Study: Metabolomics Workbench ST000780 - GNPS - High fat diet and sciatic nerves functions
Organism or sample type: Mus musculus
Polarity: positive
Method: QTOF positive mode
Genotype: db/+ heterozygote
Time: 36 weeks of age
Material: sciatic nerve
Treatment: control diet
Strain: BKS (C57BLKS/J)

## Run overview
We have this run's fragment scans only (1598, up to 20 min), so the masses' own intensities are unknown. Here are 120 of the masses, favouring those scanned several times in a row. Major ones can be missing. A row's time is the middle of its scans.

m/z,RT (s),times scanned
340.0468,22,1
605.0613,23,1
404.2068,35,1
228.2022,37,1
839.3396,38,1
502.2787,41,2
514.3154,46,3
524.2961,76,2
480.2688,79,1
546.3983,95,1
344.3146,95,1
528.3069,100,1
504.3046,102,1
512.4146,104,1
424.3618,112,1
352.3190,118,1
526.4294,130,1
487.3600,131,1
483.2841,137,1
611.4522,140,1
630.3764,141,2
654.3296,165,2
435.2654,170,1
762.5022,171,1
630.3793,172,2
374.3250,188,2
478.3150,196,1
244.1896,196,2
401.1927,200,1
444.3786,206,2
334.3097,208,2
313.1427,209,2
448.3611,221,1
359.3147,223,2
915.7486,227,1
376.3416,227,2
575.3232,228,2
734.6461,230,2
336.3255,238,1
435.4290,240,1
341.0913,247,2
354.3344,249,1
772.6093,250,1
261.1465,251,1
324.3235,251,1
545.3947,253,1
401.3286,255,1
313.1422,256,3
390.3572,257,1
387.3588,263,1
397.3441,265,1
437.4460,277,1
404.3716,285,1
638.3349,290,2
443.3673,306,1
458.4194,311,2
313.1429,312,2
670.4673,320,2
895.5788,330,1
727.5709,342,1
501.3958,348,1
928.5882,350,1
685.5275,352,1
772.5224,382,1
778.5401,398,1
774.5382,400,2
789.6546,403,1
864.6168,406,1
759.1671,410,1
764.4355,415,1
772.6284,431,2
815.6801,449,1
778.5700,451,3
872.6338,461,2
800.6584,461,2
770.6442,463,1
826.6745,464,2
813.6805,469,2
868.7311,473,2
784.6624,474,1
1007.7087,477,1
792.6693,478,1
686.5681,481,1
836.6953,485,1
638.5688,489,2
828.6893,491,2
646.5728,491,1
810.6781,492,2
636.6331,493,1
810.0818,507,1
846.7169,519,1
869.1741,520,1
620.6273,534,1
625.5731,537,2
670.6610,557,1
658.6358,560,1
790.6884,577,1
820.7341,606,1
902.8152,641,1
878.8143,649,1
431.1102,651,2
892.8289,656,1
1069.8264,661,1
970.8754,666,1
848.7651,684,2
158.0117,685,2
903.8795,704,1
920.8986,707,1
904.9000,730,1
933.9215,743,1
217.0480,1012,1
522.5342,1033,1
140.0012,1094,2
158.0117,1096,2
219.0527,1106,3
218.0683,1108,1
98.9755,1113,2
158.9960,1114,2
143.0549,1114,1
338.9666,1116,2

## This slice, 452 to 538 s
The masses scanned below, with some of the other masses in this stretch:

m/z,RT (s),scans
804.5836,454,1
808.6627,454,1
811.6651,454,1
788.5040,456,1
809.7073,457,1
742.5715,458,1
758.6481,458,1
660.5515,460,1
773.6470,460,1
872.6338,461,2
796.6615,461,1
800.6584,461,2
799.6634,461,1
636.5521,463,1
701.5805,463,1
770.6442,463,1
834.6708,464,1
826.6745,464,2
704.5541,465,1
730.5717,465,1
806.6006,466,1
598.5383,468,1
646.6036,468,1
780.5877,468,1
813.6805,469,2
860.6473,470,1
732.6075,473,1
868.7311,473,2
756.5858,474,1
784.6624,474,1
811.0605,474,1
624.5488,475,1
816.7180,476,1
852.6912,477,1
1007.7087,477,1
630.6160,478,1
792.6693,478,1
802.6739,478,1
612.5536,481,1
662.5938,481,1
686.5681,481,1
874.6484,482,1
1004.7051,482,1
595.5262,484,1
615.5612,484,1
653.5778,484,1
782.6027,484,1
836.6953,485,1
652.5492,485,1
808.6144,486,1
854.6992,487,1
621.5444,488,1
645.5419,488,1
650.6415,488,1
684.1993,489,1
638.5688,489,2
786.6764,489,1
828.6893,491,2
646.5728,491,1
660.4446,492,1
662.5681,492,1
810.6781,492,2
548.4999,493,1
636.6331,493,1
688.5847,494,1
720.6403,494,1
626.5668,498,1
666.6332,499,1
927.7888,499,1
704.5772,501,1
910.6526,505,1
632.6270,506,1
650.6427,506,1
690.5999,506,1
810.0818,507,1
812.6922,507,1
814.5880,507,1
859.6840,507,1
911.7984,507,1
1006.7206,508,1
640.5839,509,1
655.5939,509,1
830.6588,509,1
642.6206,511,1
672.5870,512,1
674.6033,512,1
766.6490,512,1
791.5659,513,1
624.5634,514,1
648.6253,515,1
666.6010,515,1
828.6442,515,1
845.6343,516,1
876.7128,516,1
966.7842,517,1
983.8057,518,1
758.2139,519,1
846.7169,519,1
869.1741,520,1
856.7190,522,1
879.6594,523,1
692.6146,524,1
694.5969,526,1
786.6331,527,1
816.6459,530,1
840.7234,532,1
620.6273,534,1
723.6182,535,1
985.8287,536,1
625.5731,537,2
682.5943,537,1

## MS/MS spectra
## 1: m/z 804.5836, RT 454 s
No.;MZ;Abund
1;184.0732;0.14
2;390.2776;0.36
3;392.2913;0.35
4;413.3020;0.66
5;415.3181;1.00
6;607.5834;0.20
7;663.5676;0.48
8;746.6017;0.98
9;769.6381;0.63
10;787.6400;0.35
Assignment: Ion formula C47H83NO7P+; adduct and structure open. Confidence 0.90. Class: Glycerophospholipids.
Assigned peaks: 607.5834: C43H75O+; 413.3020: C20H46O6P+; 392.2913: C20H43NO4P+; 184.0732: C5H15NO4P+

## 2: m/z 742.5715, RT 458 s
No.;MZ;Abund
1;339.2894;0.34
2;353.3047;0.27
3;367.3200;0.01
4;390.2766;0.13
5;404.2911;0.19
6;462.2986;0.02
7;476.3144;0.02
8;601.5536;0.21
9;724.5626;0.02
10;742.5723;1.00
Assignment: C42H81NO7P+; most likely C42H80NO7P as [M+H]+. No structure assigned. Confidence 0.98. Class: Glycerophospholipids.
Assigned peaks: 742.5723: precursor; 724.5626: C42H79NO6P+ (H2O lost); 601.5536: C40H73O3+; 476.3144: C24H47NO6P+; 462.2986: C23H45NO6P+; 404.2911: C21H43NO4P+; 390.2766: C20H41NO4P+; 353.3047: C22H41O3+; 339.2894: C21H39O3+

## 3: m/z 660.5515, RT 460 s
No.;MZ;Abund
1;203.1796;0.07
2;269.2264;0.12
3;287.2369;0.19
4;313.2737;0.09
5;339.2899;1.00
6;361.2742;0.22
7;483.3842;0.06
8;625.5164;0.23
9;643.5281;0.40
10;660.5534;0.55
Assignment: Fragments are those of a diacylglycerol. Mass fits DG 18:1_20:4, C41H70O5, as [M+NH4]+.
Assigned peaks: 660.5534: precursor; 643.5281: C41H71O5+ (NH3 lost); 625.5164: C41H69O4+ (H2O + NH3 lost); 361.2742: C23H37O3+; 339.2899: C21H39O3+; 313.2737: C19H37O3+; 287.2369: C20H31O+; 269.2264: C20H29+; 203.1796: C15H23+

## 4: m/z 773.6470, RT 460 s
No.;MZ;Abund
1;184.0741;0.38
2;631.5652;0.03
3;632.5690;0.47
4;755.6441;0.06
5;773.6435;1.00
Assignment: sphingomyelin; SM 39:1;O2; C44H89N2O6P; [M+H]+.
Assigned peaks: 755.6441: C44H88N2O5P+ (H2O lost); 184.0741: C5H15NO4P+

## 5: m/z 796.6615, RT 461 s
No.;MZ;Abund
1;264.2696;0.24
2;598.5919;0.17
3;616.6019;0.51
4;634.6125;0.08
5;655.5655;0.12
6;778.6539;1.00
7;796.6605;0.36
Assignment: C47H90NO8+; most likely C47H89NO8 as [M+H]+. No structure assigned. Confidence 1.00. Class: Sphingolipids.
Assigned peaks: 796.6605: precursor; 778.6539: C47H88NO7+ (H2O lost); 634.6125: C41H80NO3+; 616.6019: C41H78NO2+; 598.5919: C41H76NO+; 264.2696: C18H34N+

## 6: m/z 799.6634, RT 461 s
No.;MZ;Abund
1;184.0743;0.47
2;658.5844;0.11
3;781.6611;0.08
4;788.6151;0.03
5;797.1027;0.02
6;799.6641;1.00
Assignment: Lipid: SM 41:2;O2 (C46H91N2O6P, [M+H]+).
Assigned peaks: 799.6641: precursor; 781.6611: C46H90N2O5P+ (H2O lost); 184.0743: C5H15NO4P+

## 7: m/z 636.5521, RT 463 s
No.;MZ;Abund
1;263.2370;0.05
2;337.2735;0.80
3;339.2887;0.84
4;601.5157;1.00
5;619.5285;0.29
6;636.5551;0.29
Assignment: Level 3: DG 18:1_18:2 | C39H70O5 | [M+NH4]+.
Assigned peaks: 636.5551: precursor; 619.5285: C39H71O5+ (NH3 lost); 601.5157: C39H69O4+ (H2O + NH3 lost); 339.2887: C21H39O3+; 337.2735: C21H37O3+; 263.2370: C18H31O+

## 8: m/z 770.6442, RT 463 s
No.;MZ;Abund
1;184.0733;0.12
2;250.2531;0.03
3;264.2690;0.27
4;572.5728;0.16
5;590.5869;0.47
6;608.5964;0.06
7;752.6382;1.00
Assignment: C45H88NO8+; most likely C45H87NO8 as [M+H]+. No structure assigned. Confidence 0.99. Class: Sphingolipids.
Assigned peaks: 752.6382: C45H86NO7+ (H2O lost); 608.5964: C39H78NO3+; 590.5869: C39H76NO2+; 264.2690: C18H34N+

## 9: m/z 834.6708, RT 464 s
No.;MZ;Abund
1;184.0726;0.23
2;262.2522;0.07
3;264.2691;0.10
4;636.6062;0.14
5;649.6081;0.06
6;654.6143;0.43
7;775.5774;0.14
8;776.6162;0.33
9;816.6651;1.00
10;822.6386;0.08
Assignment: Tentatively the lipid HexCer 42:1;O2 (C48H93NO8, [M+Na]+). Another ion of the same compound would help confirm this. Confidence 0.60.
Assigned peaks: 816.6651: C48H91NNaO7+ (H2O lost); 654.6143: C42H81NNaO2+; 649.6081: C40H82NaO4+; 636.6062: C42H79NNaO+; 264.2691: C18H34N+

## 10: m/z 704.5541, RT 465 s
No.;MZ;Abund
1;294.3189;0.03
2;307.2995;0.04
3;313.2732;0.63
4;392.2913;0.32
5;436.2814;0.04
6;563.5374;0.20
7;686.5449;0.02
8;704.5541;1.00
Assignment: C39H79NO7P+; most likely C39H78NO7P as [M+H]+. No structure assigned. Confidence 1.00. Class: Glycerophospholipids.
Assigned peaks: 704.5541: precursor; 563.5374: C37H71O3+; 436.2814: C21H43NO6P+; 392.2913: C20H43NO4P+; 313.2732: C19H37O3+; 307.2995: C21H39O+

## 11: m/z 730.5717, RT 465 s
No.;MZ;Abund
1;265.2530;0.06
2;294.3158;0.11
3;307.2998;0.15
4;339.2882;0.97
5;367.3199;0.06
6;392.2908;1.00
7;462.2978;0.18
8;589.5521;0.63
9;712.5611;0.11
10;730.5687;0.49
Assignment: C41H81NO7P+; most likely C41H80NO7P as [M+H]+. No structure assigned. Confidence 0.99. Class: Glycerophospholipids.
Assigned peaks: 730.5687: precursor; 712.5611: C41H79NO6P+ (H2O lost); 589.5521: C39H73O3+; 462.2978: C23H45NO6P+; 392.2908: C20H43NO4P+; 367.3199: C23H43O3+; 339.2882: C21H39O3+; 307.2998: C21H39O+; 294.3158: C20H40N+; 265.2530: C18H33O+

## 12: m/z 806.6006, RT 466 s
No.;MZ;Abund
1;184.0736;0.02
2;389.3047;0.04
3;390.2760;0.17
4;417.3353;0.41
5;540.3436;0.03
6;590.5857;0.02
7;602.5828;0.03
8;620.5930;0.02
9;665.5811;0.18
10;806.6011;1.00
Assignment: C47H85NO7P+; most likely C47H84NO7P as [M+H]+. No structure assigned. Confidence 0.98. Class: Glycerophospholipids.
Assigned peaks: 806.6011: precursor; 540.3436: C29H51NO6P+; 417.3353: C27H45O3+; 390.2760: C20H41NO4P+; 389.3047: C25H41O3+; 184.0736: C5H15NO4P+

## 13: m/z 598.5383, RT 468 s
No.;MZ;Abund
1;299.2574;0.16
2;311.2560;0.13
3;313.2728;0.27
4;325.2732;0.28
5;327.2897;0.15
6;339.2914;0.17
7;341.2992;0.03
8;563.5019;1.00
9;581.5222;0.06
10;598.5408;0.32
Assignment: Lipid: DG 33:1 (C36H68O5, [M+NH4]+).
Assigned peaks: 598.5408: precursor; 563.5019: C36H67O4+ (H2O + NH3 lost); 339.2914: C21H39O3+; 327.2897: C20H39O3+; 325.2732: C20H37O3+; 313.2728: C19H37O3+; 299.2574: C18H35O3+

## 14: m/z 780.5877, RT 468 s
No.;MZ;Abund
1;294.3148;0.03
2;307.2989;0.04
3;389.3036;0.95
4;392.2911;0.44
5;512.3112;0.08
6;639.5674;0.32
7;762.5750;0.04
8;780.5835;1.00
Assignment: PE O-40:5, C45H82NO7P, [M+H]+ (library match). Belongs to ether phosphatidylethanolamine.
Assigned peaks: 780.5835: precursor; 639.5674: C43H75O3+; 389.3036: C25H41O3+; 307.2989: C21H39O+

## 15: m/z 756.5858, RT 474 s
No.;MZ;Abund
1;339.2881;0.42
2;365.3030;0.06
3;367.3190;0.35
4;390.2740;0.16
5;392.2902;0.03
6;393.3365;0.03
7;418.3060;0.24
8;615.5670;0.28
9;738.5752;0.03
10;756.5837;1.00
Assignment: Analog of PE O-36:2; mass difference +26.0157, +C2H2. That gives C43H82NO7P ([M+H]+). Treat the relationship as a lead only.
Assigned peaks: 756.5837: precursor; 738.5752: C43H81NO6P+ (H2O lost); 418.3060: C22H45NO4P+; 392.2902: C20H43NO4P+; 367.3190: C23H43O3+; 365.3030: C23H41O3+; 339.2881: C21H39O3+

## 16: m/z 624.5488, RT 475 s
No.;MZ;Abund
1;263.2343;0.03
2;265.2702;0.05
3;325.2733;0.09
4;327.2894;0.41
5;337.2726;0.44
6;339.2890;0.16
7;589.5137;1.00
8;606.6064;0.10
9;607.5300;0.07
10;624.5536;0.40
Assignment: Ion formula C38H74NO5+; adduct and structure open.

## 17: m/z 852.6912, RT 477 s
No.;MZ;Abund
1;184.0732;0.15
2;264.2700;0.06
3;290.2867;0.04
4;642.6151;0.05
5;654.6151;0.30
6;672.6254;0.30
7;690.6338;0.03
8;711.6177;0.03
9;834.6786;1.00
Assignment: C50H94NO9+; most likely C50H93NO9 as [M+H]+. No structure assigned. Confidence 0.97. Class: Sphingolipids.
Assigned peaks: 834.6786: C50H92NO8+ (H2O lost); 264.2700: C18H34N+

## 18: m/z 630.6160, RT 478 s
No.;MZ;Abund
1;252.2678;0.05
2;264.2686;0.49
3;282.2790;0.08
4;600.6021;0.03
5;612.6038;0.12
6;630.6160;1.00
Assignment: Ion formula C42H80NO2+; adduct and structure open. Confidence 1.00. Class: Sphingolipids.
Assigned peaks: 630.6160: precursor; 282.2790: C18H36NO+; 264.2686: C18H34N+; 252.2678: C17H34N+

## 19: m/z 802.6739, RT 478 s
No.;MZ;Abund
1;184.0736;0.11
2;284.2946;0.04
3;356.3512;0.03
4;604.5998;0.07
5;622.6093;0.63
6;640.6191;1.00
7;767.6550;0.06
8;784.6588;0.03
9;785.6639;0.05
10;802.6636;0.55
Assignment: Ion formula C46H92NO9+; adduct and structure open. Confidence 0.98. Class: Sphingolipids.
Assigned peaks: 640.6191: C44H80O2+•; 604.5998: C40H78NO2+

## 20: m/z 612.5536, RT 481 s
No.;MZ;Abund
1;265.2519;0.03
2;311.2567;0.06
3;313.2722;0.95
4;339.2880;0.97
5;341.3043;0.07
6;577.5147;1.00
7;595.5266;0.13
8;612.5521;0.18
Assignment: diacylglycerol; DG 16:0_18:1; C37H70O5; [M+NH4]+.
Assigned peaks: 612.5521: precursor; 595.5266: C37H71O5+ (NH3 lost); 341.3043: C21H41O3+; 339.2880: C21H39O3+; 313.2722: C19H37O3+; 311.2567: C19H35O3+

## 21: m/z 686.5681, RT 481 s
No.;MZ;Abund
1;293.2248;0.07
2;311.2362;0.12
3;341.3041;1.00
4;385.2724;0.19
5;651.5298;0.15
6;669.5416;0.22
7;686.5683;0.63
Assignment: Fragments are those of a diacylglycerol. Mass fits DG 18:0_22:6, C43H72O5, as [M+NH4]+.
Assigned peaks: 686.5683: precursor; 669.5416: C43H73O5+ (NH3 lost); 385.2724: C25H37O3+; 341.3041: C21H41O3+; 311.2362: C22H31O+; 293.2248: C22H29+

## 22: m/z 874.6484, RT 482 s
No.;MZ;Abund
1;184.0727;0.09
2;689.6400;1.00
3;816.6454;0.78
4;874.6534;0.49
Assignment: C48H93NO10P+; most likely C48H92NO10P as [M+H]+. No structure assigned. Confidence 1.00. Class: Glycerophospholipids.
Assigned peaks: 874.6534: precursor; 816.6454: C46H91NO8P+ (C2H2O2 lost); 184.0727: C5H15NO4P+

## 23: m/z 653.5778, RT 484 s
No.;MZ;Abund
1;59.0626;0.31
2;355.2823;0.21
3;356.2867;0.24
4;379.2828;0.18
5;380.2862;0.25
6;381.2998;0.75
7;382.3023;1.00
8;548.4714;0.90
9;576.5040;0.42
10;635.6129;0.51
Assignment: Tentative composition C39H77N2O5+. Another ion of the same compound would help confirm this.

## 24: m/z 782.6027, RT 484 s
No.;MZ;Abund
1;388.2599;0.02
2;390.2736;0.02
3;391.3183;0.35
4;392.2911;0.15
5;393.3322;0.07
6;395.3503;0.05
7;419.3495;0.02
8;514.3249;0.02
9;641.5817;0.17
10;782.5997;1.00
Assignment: Level 3: related to PE O-38:3, with +C2H2 (+26.0157 Da). So [M+H]+ of C45H84NO7P. Treat the relationship as a lead only.
Assigned peaks: 782.5997: precursor; 395.3503: C25H47O3+; 392.2911: C20H43NO4P+; 391.3183: C25H43O3+; 388.2599: C20H39NO4P+

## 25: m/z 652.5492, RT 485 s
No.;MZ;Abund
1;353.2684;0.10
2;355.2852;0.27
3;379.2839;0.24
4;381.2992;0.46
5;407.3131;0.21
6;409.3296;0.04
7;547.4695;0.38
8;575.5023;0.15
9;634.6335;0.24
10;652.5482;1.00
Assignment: Tentative composition C39H74NO6+.
Assigned peaks: 652.5482: precursor; 575.5023: C37H67O4+ (C2H7NO2 lost); 547.4695: C35H63O4+; 409.3296: C25H45O4+; 407.3131: C25H43O4+; 381.2992: C23H41O4+; 379.2839: C23H39O4+; 355.2852: C21H39O4+; 353.2684: C21H37O4+

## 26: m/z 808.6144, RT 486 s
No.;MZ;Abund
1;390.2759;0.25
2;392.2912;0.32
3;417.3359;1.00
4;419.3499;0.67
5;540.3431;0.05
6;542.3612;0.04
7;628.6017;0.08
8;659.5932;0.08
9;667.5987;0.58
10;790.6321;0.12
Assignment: C47H87NO7P+; most likely C47H86NO7P as [M+H]+. No structure assigned. Confidence 0.94. Class: Glycerophospholipids.
Assigned peaks: 667.5987: C45H79O3+; 628.6017: C42H78NO2+; 542.3612: C29H53NO6P+; 540.3431: C29H51NO6P+; 419.3499: C27H47O3+; 417.3359: C27H45O3+; 392.2912: C20H43NO4P+; 390.2759: C20H41NO4P+

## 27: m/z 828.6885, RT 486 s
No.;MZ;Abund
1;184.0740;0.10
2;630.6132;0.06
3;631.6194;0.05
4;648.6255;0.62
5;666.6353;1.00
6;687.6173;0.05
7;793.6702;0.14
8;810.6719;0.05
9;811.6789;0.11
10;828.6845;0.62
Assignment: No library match. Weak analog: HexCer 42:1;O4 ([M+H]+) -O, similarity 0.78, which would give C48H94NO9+. No formula scored well. Precursor loses C6H12O6 to 648.6255.

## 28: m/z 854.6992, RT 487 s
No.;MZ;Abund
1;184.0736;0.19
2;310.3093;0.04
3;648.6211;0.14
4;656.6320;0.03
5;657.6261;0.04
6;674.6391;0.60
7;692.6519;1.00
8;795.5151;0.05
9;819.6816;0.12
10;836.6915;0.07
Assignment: Tentative composition C50H96NO9+. A better scan would help confirm this. Confidence 0.62.
Assigned peaks: 692.6519: C44H86NO4+; 674.6391: C48H82O+•

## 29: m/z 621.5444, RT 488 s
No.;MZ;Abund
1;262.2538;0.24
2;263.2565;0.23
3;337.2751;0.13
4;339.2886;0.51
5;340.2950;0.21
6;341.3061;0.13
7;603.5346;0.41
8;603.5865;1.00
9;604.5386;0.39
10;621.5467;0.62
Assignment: Tentative composition C39H73O5+.

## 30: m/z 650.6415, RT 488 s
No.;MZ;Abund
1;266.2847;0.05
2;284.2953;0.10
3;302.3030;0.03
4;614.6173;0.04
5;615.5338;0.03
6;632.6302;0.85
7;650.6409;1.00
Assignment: Tentatively the lipid Cer 42:1;O2 (C42H83NO3, [M+H]+). Confidence 0.66.
Assigned peaks: 650.6409: precursor; 632.6302: C42H82NO2+ (H2O lost); 284.2953: C18H38NO+; 266.2847: C18H36N+

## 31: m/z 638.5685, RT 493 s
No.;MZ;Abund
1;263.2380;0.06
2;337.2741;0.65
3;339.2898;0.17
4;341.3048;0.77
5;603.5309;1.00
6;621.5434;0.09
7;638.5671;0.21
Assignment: DG 18:0_18:2, C39H72O5, [M+NH4]+; diacylglycerol by its class-specific fragments. Double-bond positions are not determined.
Assigned peaks: 638.5671: precursor; 621.5434: C39H73O5+ (NH3 lost); 341.3048: C21H41O3+; 339.2898: C21H39O3+; 337.2741: C21H37O3+; 263.2380: C18H31O+

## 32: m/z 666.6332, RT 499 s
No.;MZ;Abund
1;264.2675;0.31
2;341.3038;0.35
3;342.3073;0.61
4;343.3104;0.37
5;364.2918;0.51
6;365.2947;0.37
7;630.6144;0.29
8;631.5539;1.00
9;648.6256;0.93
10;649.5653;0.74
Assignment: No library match. No formula scored well. Precursor loses H2O to 648.6256, 2 H2O to 630.6144.

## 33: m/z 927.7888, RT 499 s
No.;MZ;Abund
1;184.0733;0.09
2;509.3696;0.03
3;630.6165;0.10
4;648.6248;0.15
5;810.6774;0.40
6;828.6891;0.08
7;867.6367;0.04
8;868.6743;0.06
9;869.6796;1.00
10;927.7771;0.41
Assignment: Tentative composition C54H107N2O9+.

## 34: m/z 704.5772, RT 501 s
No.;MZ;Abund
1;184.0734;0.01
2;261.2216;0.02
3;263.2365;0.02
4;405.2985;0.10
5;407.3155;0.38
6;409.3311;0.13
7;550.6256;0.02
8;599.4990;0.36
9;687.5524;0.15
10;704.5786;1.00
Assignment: C43H78NO6+; most likely C43H74O6 as [M+NH4]+. No structure assigned. Confidence 0.98. Class: Glycerolipids.
Assigned peaks: 704.5786: precursor; 687.5524: C43H75O6+ (NH3 lost); 409.3311: C25H45O4+; 407.3155: C25H43O4+; 405.2985: C25H41O4+; 263.2365: C18H31O+; 261.2216: C18H29O+

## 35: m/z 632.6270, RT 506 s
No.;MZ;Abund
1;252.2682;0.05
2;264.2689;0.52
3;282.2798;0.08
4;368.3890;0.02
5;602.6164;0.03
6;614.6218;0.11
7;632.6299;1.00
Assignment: Tentatively the lipid Cer 42:1;O2 (C42H83NO3, [M+H-H2O]+). Confidence 0.50.
Assigned peaks: 632.6299: precursor; 614.6218: C42H80NO+ (H2O lost); 282.2798: C18H36NO+; 264.2689: C18H34N+; 252.2682: C17H34N+

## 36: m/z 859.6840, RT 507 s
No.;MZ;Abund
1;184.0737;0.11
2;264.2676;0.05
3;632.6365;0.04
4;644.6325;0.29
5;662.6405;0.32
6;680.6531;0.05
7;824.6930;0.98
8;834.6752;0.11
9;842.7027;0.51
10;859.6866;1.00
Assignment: Tentative composition C48H96N2O8P+. Another ion of the same compound would help confirm this.

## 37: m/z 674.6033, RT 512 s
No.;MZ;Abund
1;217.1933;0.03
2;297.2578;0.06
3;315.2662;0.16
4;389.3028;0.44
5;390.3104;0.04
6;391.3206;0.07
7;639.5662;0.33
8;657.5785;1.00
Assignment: Tentative composition C43H80NO4+.
Assigned peaks: 657.5785: C43H77O4+ (NH3 lost); 391.3206: C25H43O3+; 389.3028: C25H41O3+; 297.2578: C22H33+

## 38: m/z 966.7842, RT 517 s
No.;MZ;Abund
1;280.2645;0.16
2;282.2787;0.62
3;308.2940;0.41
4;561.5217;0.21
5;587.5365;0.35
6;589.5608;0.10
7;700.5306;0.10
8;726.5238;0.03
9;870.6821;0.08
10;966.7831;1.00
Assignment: Tentative composition C57H109NO8P+. A better scan would help confirm this. Confidence 0.74.
Assigned peaks: 966.7831: precursor; 870.6821: C54H95O6P+•; 700.5306: C39H75NO7P+; 587.5365: C39H71O3+; 561.5217: C37H69O3+; 308.2940: C20H38NO+; 282.2787: C18H36NO+; 280.2645: C18H34NO+

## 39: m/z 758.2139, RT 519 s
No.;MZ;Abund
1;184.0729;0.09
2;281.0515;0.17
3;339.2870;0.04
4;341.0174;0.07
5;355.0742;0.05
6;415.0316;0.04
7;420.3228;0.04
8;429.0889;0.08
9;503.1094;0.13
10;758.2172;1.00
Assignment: Reads as siloxane background ion. Confidence 0.95.

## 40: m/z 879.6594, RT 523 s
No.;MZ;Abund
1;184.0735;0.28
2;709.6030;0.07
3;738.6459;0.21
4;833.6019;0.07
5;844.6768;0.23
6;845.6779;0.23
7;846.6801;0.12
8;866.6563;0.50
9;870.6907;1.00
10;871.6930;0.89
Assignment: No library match. No formula scored well. Precursor loses H2S to 845.6779, C2H8NO4P to 738.6459.

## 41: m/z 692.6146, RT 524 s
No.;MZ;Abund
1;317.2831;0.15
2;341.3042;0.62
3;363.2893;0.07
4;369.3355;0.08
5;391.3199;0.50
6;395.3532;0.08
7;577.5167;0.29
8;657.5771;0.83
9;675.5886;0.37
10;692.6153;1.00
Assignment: The fragments point to diacylglycerol: DG 18:0_22:3, C43H78O5, [M+NH4]+.
Assigned peaks: 692.6153: precursor; 675.5886: C43H79O5+ (NH3 lost); 577.5167: C37H69O4+; 395.3532: C25H47O3+; 391.3199: C25H43O3+; 369.3355: C23H45O3+; 363.2893: C23H39O3+; 341.3042: C21H41O3+; 317.2831: C22H37O+

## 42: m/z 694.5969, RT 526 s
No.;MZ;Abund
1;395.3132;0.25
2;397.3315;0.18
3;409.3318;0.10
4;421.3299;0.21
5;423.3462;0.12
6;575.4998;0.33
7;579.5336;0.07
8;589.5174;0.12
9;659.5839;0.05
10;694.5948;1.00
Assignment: Ion formula C42H80NO6+; adduct and structure open. Confidence 0.97. Class: Glycerolipids.
Assigned peaks: 694.5948: precursor; 659.5839: C42H77NO4+•; 589.5174: C38H69O4+; 579.5336: C37H71O4+; 423.3462: C26H47O4+; 421.3299: C26H45O4+; 409.3318: C25H45O4+; 397.3315: C24H45O4+; 395.3132: C24H43O4+

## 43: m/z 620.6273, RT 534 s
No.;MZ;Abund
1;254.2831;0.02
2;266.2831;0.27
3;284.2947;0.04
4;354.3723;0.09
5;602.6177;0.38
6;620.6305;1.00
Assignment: Ion formula C41H82NO2+; adduct and structure open. Confidence 1.00. Class: Sphingolipids.
Assigned peaks: 620.6305: precursor; 354.3723: C23H48NO+; 284.2947: C18H38NO+; 266.2831: C18H36N+; 254.2831: C17H36N+
Structure candidates for C41H81NO2 [M+H]+, most likely first: 0.21 CCCCCCCCCCCCCC=CC(O)C(C)NC(=O)CCCCCCCCCCCCCCCCCCCCCC (in silico); 0.79 none of these

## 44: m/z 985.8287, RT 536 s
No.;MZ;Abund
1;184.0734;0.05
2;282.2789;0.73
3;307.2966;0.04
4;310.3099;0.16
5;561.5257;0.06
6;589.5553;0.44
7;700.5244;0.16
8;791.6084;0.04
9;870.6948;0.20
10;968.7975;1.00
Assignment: Tentative composition C57H114N2O8P+. Another ion of the same compound would help confirm this. Confidence 0.64.
Assigned peaks: 870.6948: C50H97NO8P+; 700.5244: C39H75NO7P+; 310.3099: C20H40NO+; 282.2789: C18H36NO+; 184.0734: C5H15NO4P+

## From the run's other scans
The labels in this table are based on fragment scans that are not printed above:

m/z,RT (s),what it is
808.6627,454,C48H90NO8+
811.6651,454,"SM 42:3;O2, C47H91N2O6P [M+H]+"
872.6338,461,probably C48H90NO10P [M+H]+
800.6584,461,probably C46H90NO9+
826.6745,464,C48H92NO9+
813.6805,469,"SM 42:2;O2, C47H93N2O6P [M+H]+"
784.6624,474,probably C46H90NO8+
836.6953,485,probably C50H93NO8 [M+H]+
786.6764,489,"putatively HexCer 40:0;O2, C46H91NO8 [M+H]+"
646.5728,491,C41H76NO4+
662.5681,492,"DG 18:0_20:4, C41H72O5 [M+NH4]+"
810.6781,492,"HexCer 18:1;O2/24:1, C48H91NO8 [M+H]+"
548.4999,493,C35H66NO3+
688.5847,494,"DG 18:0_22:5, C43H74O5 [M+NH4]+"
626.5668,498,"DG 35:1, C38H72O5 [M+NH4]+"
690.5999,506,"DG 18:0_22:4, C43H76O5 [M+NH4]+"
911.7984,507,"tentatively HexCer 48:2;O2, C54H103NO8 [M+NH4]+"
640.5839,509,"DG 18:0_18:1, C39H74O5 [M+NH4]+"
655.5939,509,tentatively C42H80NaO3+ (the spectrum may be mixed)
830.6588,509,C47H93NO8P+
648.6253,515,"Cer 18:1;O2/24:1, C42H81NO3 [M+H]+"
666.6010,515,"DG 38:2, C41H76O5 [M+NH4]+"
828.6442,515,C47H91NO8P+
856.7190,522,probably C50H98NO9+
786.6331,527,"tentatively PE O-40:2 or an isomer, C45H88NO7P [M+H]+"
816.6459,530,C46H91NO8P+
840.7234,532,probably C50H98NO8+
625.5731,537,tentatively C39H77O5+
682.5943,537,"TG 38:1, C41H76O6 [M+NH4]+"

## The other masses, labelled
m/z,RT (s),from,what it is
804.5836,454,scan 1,C47H83NO7P+
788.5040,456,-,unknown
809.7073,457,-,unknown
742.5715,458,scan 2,probably C42H80NO7P [M+H]+
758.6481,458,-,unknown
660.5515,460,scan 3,"DG 18:1_20:4, C41H70O5 [M+NH4]+"
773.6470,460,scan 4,"SM 39:1;O2, C44H89N2O6P [M+H]+"
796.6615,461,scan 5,probably C47H89NO8 [M+H]+
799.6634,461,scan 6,"SM 41:2;O2, C46H91N2O6P [M+H]+"
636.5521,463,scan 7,"DG 18:1_18:2, C39H70O5 [M+NH4]+"
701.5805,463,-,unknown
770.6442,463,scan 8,probably C45H87NO8 [M+H]+
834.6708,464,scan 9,"tentatively HexCer 42:1;O2, C48H93NO8 [M+Na]+"
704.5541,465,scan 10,probably C39H78NO7P [M+H]+
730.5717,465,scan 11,probably C41H80NO7P [M+H]+
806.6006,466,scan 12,probably C47H84NO7P [M+H]+
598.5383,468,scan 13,"DG 33:1, C36H68O5 [M+NH4]+"
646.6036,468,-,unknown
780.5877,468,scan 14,"putatively PE O-40:5, C45H82NO7P [M+H]+"
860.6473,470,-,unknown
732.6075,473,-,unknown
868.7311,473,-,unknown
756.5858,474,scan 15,probably C43H82NO7P [M+H]+
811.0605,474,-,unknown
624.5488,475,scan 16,probably C38H74NO5+
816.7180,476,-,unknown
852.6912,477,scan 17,probably C50H93NO9 [M+H]+
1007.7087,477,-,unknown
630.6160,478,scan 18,C42H80NO2+
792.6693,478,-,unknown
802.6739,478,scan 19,C46H92NO9+
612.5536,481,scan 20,"DG 16:0_18:1, C37H70O5 [M+NH4]+"
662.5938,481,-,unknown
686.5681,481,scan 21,"DG 18:0_22:6, C43H72O5 [M+NH4]+"
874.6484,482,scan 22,probably C48H92NO10P [M+H]+
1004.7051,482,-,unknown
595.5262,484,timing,probably [M+H]+ of the molecule that gives 612.5536 (DG 16:0_18:1)
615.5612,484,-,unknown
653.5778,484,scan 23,tentatively C39H77N2O5+
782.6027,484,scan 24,probably C45H84NO7P [M+H]+
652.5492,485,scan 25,tentatively C39H74NO6+
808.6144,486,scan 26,probably C47H86NO7P [M+H]+
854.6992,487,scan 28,tentatively C50H96NO9+
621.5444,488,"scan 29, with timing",probably [M+H]+ of the molecule that gives 638.5688 (DG 18:0_18:2)
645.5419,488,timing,probably [M+H]+ of the molecule that gives 662.5681 (DG 18:0_20:4)
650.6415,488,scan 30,"tentatively Cer 42:1;O2, C42H83NO3 [M+H]+"
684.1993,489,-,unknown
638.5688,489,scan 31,"DG 18:0_18:2, C39H72O5 [M+NH4]+"
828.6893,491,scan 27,unknown
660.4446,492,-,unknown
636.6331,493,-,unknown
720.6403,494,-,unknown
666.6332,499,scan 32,unknown
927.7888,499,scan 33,tentatively C54H107N2O9+
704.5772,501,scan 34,probably C43H74O6 [M+NH4]+
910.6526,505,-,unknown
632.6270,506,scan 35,"tentatively Cer 42:1;O2, C42H83NO3 [M+H-H2O]+"
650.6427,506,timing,probably [M+H]+ of the molecule that gives 632.6270 (tentatively Cer 42:1;O2)
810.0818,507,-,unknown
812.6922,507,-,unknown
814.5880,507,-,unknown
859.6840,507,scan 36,tentatively C48H96N2O8P+
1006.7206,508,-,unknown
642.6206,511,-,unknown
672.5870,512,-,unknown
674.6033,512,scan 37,tentatively C43H80NO4+
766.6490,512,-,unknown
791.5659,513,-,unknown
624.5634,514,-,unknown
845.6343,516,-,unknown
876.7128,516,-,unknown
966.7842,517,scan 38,tentatively C57H109NO8P+
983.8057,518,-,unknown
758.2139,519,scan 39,probably a siloxane background ion
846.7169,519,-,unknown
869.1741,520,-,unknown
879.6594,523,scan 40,unknown
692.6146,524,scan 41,"DG 18:0_22:3, C43H78O5 [M+NH4]+"
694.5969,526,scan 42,C42H80NO6+
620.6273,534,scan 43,C41H82NO2+
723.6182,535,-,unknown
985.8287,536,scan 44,tentatively C57H114N2O8P+

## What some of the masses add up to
- At 481 s, 2 masses probably come from one molecule, DG 16:0_18:1 (C37H70O5): 612.5536 [M+NH4]+ and 595.5262 [M+H]+.
- At 489 s, 2 masses probably come from one molecule, DG 18:0_18:2 (C39H72O5): 638.5688 [M+NH4]+ and 621.5444 [M+H]+.
- At 492 s, 2 masses probably come from one molecule, DG 18:0_20:4 (C41H72O5): 662.5681 [M+NH4]+ and 645.5419 [M+H]+.
- At 506 s, 2 masses probably come from one molecule, tentatively Cer 42:1;O2 (C42H83NO3): 632.6270 [M+H-H2O]+ and 650.6427 [M+H]+.